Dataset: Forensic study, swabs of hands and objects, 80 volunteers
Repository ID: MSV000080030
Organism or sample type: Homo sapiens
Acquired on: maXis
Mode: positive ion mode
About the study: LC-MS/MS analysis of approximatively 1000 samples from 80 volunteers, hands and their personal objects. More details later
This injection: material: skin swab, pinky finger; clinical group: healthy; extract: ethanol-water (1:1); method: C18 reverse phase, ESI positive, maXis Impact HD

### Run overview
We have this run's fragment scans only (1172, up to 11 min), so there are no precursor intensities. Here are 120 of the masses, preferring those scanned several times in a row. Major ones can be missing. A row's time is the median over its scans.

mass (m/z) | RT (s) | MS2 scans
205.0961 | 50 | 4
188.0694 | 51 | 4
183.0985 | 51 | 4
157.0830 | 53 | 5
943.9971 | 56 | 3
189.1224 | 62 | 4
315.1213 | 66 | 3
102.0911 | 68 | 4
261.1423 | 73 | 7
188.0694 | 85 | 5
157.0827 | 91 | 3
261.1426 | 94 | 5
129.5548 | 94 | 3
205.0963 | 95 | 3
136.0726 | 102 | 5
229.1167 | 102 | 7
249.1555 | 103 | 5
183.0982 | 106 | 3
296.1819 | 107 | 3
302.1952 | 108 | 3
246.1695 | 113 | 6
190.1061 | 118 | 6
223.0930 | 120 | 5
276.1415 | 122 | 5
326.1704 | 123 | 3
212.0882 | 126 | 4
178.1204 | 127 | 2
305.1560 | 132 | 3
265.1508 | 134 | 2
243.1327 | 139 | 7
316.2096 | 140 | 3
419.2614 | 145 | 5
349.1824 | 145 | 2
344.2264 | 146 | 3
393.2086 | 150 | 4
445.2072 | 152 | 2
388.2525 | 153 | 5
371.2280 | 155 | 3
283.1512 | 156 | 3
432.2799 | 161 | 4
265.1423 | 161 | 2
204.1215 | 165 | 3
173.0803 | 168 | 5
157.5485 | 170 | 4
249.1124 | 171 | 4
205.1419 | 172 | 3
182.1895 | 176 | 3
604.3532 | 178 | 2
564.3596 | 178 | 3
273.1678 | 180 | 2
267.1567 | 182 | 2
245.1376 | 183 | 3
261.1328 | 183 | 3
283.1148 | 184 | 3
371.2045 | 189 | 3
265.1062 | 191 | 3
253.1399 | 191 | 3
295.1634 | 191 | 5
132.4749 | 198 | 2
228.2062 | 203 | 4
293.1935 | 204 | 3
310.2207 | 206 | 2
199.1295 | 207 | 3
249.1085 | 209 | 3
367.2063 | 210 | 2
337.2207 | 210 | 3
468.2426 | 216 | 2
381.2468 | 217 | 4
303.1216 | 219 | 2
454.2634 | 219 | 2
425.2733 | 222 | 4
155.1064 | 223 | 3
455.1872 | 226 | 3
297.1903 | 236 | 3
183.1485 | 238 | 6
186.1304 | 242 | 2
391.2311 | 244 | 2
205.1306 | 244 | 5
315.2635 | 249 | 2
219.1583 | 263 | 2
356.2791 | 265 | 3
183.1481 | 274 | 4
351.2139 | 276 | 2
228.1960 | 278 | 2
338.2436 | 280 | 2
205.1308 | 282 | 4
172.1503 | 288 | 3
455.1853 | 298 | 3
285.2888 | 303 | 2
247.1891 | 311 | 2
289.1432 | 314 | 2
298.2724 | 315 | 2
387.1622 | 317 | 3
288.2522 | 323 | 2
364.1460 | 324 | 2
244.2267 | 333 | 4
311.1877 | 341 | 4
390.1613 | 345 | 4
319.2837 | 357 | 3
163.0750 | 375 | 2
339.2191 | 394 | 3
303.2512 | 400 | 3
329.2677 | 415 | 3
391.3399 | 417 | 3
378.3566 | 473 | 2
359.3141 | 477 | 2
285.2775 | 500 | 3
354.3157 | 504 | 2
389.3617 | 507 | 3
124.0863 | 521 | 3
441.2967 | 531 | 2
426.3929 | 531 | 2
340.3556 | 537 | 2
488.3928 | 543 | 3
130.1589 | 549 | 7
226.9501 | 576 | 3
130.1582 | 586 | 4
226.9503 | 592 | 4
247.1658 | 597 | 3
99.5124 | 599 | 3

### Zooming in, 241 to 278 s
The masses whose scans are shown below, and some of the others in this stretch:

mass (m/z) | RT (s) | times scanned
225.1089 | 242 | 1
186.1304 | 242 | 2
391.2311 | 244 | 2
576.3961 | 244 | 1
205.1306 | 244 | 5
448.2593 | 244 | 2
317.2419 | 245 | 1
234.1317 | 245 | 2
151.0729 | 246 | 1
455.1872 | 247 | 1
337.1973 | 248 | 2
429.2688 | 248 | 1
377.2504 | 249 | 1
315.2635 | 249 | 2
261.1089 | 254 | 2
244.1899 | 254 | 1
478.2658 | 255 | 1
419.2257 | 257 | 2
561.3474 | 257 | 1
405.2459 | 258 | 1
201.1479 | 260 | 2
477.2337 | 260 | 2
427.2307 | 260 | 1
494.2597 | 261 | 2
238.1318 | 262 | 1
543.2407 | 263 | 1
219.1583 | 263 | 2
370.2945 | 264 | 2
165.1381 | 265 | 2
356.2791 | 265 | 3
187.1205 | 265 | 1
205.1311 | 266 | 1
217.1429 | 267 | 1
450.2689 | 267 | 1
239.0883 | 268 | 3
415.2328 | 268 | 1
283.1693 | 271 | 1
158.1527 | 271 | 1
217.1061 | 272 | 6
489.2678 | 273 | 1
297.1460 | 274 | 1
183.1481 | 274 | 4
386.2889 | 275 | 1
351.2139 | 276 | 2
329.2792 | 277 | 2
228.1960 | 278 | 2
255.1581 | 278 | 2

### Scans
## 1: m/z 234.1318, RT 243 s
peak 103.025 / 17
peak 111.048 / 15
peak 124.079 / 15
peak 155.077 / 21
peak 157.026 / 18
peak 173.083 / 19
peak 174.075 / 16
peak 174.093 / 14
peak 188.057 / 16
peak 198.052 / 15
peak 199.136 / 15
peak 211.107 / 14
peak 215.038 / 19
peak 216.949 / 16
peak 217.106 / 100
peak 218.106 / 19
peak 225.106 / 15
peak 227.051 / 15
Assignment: Ion formula probably C10H20NO5+. The call may need more than this one scan. Much of the strong signal is not assigned to this ion.

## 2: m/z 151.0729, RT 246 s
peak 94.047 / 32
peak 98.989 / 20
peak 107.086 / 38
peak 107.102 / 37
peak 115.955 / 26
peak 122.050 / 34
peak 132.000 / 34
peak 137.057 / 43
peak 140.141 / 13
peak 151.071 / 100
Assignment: Ion formula probably C7H12NaO2+. This scan alone may not settle the call.

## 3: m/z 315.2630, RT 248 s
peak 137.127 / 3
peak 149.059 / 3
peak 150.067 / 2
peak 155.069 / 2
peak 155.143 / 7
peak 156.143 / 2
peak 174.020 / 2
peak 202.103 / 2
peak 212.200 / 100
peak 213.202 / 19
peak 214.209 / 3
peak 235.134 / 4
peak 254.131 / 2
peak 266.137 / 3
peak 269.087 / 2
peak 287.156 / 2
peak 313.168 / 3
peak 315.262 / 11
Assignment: Low-mass fragments fit 155.143 C10H19O+. Tentative formulas, best first: C17H35N2O3+ 0.33.

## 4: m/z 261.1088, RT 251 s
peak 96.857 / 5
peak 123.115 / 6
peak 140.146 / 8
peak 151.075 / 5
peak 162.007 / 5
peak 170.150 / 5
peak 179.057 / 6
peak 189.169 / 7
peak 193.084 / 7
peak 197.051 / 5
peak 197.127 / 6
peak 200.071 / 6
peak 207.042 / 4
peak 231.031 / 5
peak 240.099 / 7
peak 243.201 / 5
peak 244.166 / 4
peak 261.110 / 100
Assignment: Ion formula probably C13H18NaO4+. Another ion of the same compound would help confirm this.

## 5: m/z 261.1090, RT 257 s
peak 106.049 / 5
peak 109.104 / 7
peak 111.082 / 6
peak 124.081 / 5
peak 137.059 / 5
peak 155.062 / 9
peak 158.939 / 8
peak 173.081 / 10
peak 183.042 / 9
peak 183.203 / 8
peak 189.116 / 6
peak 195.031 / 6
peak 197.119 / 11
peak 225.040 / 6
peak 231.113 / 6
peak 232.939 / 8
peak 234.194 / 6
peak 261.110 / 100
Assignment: Ion formula probably C13H18NaO4+. Another ion of the same compound would help confirm this.

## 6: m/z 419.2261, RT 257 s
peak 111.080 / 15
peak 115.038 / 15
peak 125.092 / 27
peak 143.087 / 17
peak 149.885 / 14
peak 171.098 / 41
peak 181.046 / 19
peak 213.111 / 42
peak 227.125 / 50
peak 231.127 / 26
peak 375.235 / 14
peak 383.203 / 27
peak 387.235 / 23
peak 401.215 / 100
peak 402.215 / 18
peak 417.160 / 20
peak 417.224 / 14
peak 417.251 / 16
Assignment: Ion formula probably C20H35O9+. This scan alone may not settle the call. Much of the strong signal is not assigned to this ion.

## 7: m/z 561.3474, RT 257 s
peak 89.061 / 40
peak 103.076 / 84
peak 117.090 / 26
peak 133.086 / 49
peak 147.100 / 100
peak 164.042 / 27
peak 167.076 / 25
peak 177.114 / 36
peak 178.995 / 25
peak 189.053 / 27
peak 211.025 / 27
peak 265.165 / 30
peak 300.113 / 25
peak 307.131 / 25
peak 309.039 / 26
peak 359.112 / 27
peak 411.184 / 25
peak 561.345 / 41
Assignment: Likely formula C25H52O13 ([M+H]+, ion C25H53O13+). Much of the strong signal is not assigned to this ion.

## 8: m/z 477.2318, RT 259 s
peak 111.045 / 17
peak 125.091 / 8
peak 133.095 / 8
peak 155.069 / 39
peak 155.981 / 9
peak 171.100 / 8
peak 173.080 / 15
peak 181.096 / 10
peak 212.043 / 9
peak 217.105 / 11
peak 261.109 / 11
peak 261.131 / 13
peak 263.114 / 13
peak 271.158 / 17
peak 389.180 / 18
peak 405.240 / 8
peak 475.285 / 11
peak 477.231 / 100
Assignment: No annotation.

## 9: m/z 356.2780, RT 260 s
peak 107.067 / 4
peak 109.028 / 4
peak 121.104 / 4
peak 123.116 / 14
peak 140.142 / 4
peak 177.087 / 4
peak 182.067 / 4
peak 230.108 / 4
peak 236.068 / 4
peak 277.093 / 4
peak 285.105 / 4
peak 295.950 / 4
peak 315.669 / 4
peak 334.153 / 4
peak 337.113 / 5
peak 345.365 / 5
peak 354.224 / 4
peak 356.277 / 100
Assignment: Ion formula probably C20H38NO4+.

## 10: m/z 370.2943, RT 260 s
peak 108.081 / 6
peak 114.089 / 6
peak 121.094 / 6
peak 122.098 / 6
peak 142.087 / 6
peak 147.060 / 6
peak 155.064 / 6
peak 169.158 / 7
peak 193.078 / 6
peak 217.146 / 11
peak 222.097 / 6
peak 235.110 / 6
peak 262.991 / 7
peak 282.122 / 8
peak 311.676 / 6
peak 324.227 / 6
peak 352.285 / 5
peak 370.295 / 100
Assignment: Ion formula probably C21H40NO4+.

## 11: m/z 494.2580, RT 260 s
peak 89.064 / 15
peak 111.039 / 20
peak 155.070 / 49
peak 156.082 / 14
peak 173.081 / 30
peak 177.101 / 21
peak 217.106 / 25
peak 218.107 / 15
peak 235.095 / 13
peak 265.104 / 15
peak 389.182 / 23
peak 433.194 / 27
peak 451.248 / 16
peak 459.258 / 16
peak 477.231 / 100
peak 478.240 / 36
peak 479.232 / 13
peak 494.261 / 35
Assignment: Precursor loses NH3 to 477.231. Low-mass fragments fit 155.070 C8H11O3+.

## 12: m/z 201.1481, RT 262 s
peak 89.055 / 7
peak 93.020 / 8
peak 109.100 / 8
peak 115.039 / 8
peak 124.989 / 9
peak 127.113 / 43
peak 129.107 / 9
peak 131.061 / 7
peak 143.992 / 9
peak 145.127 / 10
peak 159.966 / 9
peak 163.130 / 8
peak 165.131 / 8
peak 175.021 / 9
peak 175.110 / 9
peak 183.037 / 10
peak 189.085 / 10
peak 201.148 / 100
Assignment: Ion formula probably C11H21O3+.

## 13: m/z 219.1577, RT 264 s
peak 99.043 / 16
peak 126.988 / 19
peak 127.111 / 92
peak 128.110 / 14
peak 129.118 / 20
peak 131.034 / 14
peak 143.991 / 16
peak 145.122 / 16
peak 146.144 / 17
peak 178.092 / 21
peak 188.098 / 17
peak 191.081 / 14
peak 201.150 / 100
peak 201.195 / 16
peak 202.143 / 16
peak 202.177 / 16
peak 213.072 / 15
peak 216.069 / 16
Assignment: The ion is C11H23O4+. Much of the strong signal is not assigned to this ion.

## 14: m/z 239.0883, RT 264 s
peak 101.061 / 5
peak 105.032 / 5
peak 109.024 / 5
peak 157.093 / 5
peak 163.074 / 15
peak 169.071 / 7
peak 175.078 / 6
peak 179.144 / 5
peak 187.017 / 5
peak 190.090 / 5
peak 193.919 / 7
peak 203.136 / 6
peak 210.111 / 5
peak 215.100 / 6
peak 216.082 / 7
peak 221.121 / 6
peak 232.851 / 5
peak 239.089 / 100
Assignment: Ion formula probably C10H16NaO5+. Another ion of the same compound would help confirm this.

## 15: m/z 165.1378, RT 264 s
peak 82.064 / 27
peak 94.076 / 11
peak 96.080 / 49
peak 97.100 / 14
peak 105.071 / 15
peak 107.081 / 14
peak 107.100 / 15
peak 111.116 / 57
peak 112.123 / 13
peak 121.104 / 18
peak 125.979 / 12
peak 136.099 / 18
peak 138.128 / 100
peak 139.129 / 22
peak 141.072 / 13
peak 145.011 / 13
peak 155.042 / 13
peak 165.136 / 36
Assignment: Likely formula C10H16N2 ([M+H]+, ion C10H17N2+). Confidence 0.91.
Fragment ions:
82.064: C5H8N+ (C5H9N lost)
96.080: C6H10N+ (C4H7N lost)
97.100: C7H13+ (C3H4N2 lost)
111.116: C8H15+ (C2H2N2 lost)
136.099: C8H12N2+•
138.128: C9H16N+ (HCN lost)
165.136: precursor

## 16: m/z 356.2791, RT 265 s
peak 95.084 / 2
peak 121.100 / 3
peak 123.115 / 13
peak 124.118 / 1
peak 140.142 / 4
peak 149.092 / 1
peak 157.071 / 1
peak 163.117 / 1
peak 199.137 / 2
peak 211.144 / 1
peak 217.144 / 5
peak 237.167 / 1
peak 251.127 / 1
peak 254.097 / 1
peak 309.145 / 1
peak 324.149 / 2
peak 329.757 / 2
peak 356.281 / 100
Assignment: Ion formula probably C20H38NO4+.

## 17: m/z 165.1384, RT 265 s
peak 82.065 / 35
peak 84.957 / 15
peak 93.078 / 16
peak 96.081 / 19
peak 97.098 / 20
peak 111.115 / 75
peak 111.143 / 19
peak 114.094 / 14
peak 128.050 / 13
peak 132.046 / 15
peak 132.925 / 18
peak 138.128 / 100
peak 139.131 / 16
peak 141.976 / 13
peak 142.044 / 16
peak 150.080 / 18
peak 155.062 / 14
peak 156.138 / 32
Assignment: Ion formula probably C10H17N2+. Much of the strong signal is not assigned to this ion.

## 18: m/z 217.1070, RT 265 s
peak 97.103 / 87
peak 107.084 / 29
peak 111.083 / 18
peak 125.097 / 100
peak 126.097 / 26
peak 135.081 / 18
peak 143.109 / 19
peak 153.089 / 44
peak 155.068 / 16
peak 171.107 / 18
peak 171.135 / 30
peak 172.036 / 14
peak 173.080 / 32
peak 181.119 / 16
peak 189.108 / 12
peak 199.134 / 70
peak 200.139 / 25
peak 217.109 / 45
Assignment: Ion formula probably C10H17O5+.

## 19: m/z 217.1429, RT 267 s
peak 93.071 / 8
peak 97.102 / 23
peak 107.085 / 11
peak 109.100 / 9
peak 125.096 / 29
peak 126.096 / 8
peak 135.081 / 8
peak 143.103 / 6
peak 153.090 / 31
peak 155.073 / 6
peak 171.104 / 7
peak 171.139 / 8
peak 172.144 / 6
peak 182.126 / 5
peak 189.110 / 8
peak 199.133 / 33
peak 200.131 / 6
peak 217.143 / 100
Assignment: Likely formula C11H20O4 ([M+H]+, ion C11H21O4+). Confidence 0.91.
Structure candidates for C11H20O4 [M+H]+, most likely first:
azelaic acid monoethyl ester, CCOC(=O)CCCCCCCC(=O)O: 54%
Undecanedioic acid, O=C(O)CCCCCCCCCC(=O)O: 3%
none of these: 43%
Fragment ions:
97.102: C7H13+ (C4H8O4 lost)
107.085: C8H11+
109.100: C8H13+ (C3H8O4 lost)
125.096: C8H13O+ (C3H8O3 lost)
135.081: C9H11O+
153.090: C9H13O2+
189.110: C9H17O4+ (C2H4 lost)
199.133: C11H19O3+ (H2O lost)
217.143: precursor

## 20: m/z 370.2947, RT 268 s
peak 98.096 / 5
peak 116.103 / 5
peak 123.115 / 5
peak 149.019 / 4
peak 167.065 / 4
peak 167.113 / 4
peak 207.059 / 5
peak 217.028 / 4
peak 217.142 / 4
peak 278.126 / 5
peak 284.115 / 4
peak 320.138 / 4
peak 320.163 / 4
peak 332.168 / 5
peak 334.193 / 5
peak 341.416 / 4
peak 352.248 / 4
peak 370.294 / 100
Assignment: Ion formula probably C21H40NO4+.

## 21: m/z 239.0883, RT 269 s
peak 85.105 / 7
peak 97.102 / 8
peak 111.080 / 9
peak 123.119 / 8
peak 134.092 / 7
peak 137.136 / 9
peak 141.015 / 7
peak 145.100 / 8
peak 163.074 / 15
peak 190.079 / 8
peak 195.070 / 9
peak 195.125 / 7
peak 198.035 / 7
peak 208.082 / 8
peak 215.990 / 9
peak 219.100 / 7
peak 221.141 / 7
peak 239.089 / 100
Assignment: Ion formula probably C10H16NaO5+. Another ion of the same compound would help confirm this.

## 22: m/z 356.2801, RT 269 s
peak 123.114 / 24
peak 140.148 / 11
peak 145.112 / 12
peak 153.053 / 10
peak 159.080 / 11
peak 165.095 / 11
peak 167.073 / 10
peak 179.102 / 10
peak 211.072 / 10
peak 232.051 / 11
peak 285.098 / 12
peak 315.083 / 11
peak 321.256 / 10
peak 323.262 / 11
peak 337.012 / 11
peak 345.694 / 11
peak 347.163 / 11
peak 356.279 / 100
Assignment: Ion formula probably C20H38NO4+. This scan alone may not settle the call. Much of the strong signal is not assigned to this ion.

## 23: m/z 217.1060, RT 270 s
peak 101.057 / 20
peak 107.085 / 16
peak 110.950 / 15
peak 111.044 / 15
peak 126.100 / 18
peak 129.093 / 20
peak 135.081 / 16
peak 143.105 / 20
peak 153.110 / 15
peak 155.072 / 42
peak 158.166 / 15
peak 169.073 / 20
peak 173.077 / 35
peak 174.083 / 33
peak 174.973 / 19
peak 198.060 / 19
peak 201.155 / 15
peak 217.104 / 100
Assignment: Precursor loses C2H2O3 to 143.105. Low-mass fragments fit 107.085 C8H11+.

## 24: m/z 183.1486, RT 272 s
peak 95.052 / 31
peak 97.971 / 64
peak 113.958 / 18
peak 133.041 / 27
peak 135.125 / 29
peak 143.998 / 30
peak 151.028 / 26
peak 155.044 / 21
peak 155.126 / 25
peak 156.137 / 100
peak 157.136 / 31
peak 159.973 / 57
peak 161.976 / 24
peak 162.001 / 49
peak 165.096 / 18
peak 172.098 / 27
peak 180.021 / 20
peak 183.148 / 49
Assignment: Ion formula probably C10H19N2O+. This scan alone may not settle the call. Much of the strong signal is not assigned to this ion.

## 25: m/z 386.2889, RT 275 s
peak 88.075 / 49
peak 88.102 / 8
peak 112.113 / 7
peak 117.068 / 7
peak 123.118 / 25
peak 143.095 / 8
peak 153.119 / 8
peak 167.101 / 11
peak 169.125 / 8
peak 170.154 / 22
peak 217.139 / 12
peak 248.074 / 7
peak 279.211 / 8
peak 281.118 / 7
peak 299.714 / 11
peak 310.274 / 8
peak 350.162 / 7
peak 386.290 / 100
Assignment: Ion formula probably C21H40NO5+.

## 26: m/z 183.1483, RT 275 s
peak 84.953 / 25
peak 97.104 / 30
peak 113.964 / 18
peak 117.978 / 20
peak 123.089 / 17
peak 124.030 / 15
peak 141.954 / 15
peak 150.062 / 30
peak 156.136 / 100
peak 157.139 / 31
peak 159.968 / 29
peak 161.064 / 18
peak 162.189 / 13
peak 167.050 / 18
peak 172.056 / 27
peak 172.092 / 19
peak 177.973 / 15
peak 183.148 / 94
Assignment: Ion formula probably C10H19N2O+. This scan alone may not settle the call. Much of the strong signal is not assigned to this ion.

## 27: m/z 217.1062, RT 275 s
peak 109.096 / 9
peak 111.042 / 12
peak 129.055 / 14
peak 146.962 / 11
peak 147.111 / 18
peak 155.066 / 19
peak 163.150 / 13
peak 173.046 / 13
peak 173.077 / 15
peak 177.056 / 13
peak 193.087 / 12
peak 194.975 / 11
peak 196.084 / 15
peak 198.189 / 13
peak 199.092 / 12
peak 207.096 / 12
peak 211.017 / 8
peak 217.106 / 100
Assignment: Ion formula probably C10H17O5+. This scan alone may not settle the call.

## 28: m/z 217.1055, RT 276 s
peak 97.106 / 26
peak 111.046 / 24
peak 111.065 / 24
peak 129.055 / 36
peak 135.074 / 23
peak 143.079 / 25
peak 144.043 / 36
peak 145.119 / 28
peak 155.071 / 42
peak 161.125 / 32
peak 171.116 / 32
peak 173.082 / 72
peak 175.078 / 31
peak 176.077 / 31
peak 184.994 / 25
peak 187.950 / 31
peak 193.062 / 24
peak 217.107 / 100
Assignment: Ion formula probably C10H17O5+. This scan alone may not settle the call. Much of the strong signal is not assigned to this ion.

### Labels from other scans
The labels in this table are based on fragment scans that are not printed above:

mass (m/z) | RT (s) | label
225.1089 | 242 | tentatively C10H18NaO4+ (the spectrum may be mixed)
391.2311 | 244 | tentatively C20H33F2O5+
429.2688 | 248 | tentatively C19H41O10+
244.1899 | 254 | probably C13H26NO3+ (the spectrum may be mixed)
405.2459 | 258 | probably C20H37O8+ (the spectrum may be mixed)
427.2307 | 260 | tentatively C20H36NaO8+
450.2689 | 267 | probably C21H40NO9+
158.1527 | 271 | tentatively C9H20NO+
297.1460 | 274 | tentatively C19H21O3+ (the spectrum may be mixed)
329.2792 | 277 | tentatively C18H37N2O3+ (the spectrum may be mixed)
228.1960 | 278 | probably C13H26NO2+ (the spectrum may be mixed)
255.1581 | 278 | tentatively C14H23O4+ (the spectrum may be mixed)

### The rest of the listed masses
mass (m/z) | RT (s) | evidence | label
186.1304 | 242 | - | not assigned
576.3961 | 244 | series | likely a PEG-type polymer or detergent, one of a series 44.026 Da apart in neutral mass
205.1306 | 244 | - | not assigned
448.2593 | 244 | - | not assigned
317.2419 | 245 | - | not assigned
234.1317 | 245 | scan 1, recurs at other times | tentatively C10H20NO5+ (the spectrum may be mixed) (perhaps background, or a peak's tail)
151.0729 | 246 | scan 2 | tentatively C7H12NaO2+
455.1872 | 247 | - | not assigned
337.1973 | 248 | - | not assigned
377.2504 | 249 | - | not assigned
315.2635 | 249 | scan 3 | not assigned
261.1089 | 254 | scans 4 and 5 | tentatively C13H18NaO4+
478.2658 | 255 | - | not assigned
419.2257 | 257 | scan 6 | tentatively C20H35O9+ (the spectrum may be mixed)
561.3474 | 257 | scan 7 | probably C25H52O13 [M+H]+ (the spectrum may be mixed)
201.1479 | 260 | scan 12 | tentatively C11H21O3+
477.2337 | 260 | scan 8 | not assigned
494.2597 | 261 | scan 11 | not assigned
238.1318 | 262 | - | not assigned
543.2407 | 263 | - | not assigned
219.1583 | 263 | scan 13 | probably C11H23O4+ (the spectrum may be mixed)
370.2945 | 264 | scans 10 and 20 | tentatively C21H40NO4+
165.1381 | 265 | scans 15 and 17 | probably C10H16N2 [M+H]+
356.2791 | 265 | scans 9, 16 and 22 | tentatively C20H38NO4+
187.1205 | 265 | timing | probably [M+Na]+ of the molecule that gives 165.1381 (C10H16N2)
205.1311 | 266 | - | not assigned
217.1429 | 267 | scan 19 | probably C11H20O4 [M+H]+
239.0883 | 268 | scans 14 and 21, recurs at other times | tentatively C10H16NaO5+ (perhaps background, or a peak's tail)
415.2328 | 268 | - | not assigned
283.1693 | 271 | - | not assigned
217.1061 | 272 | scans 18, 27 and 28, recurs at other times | tentatively C10H17O5+ (perhaps background, or a peak's tail)
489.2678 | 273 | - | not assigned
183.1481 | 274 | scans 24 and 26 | tentatively C10H19N2O+ (the spectrum may be mixed)
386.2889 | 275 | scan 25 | tentatively C21H40NO5+
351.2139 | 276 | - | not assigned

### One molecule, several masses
- At 265 s, 2 masses probably come from one molecule, C10H16N2: 165.1381 [M+H]+ and 187.1205 [M+Na]+.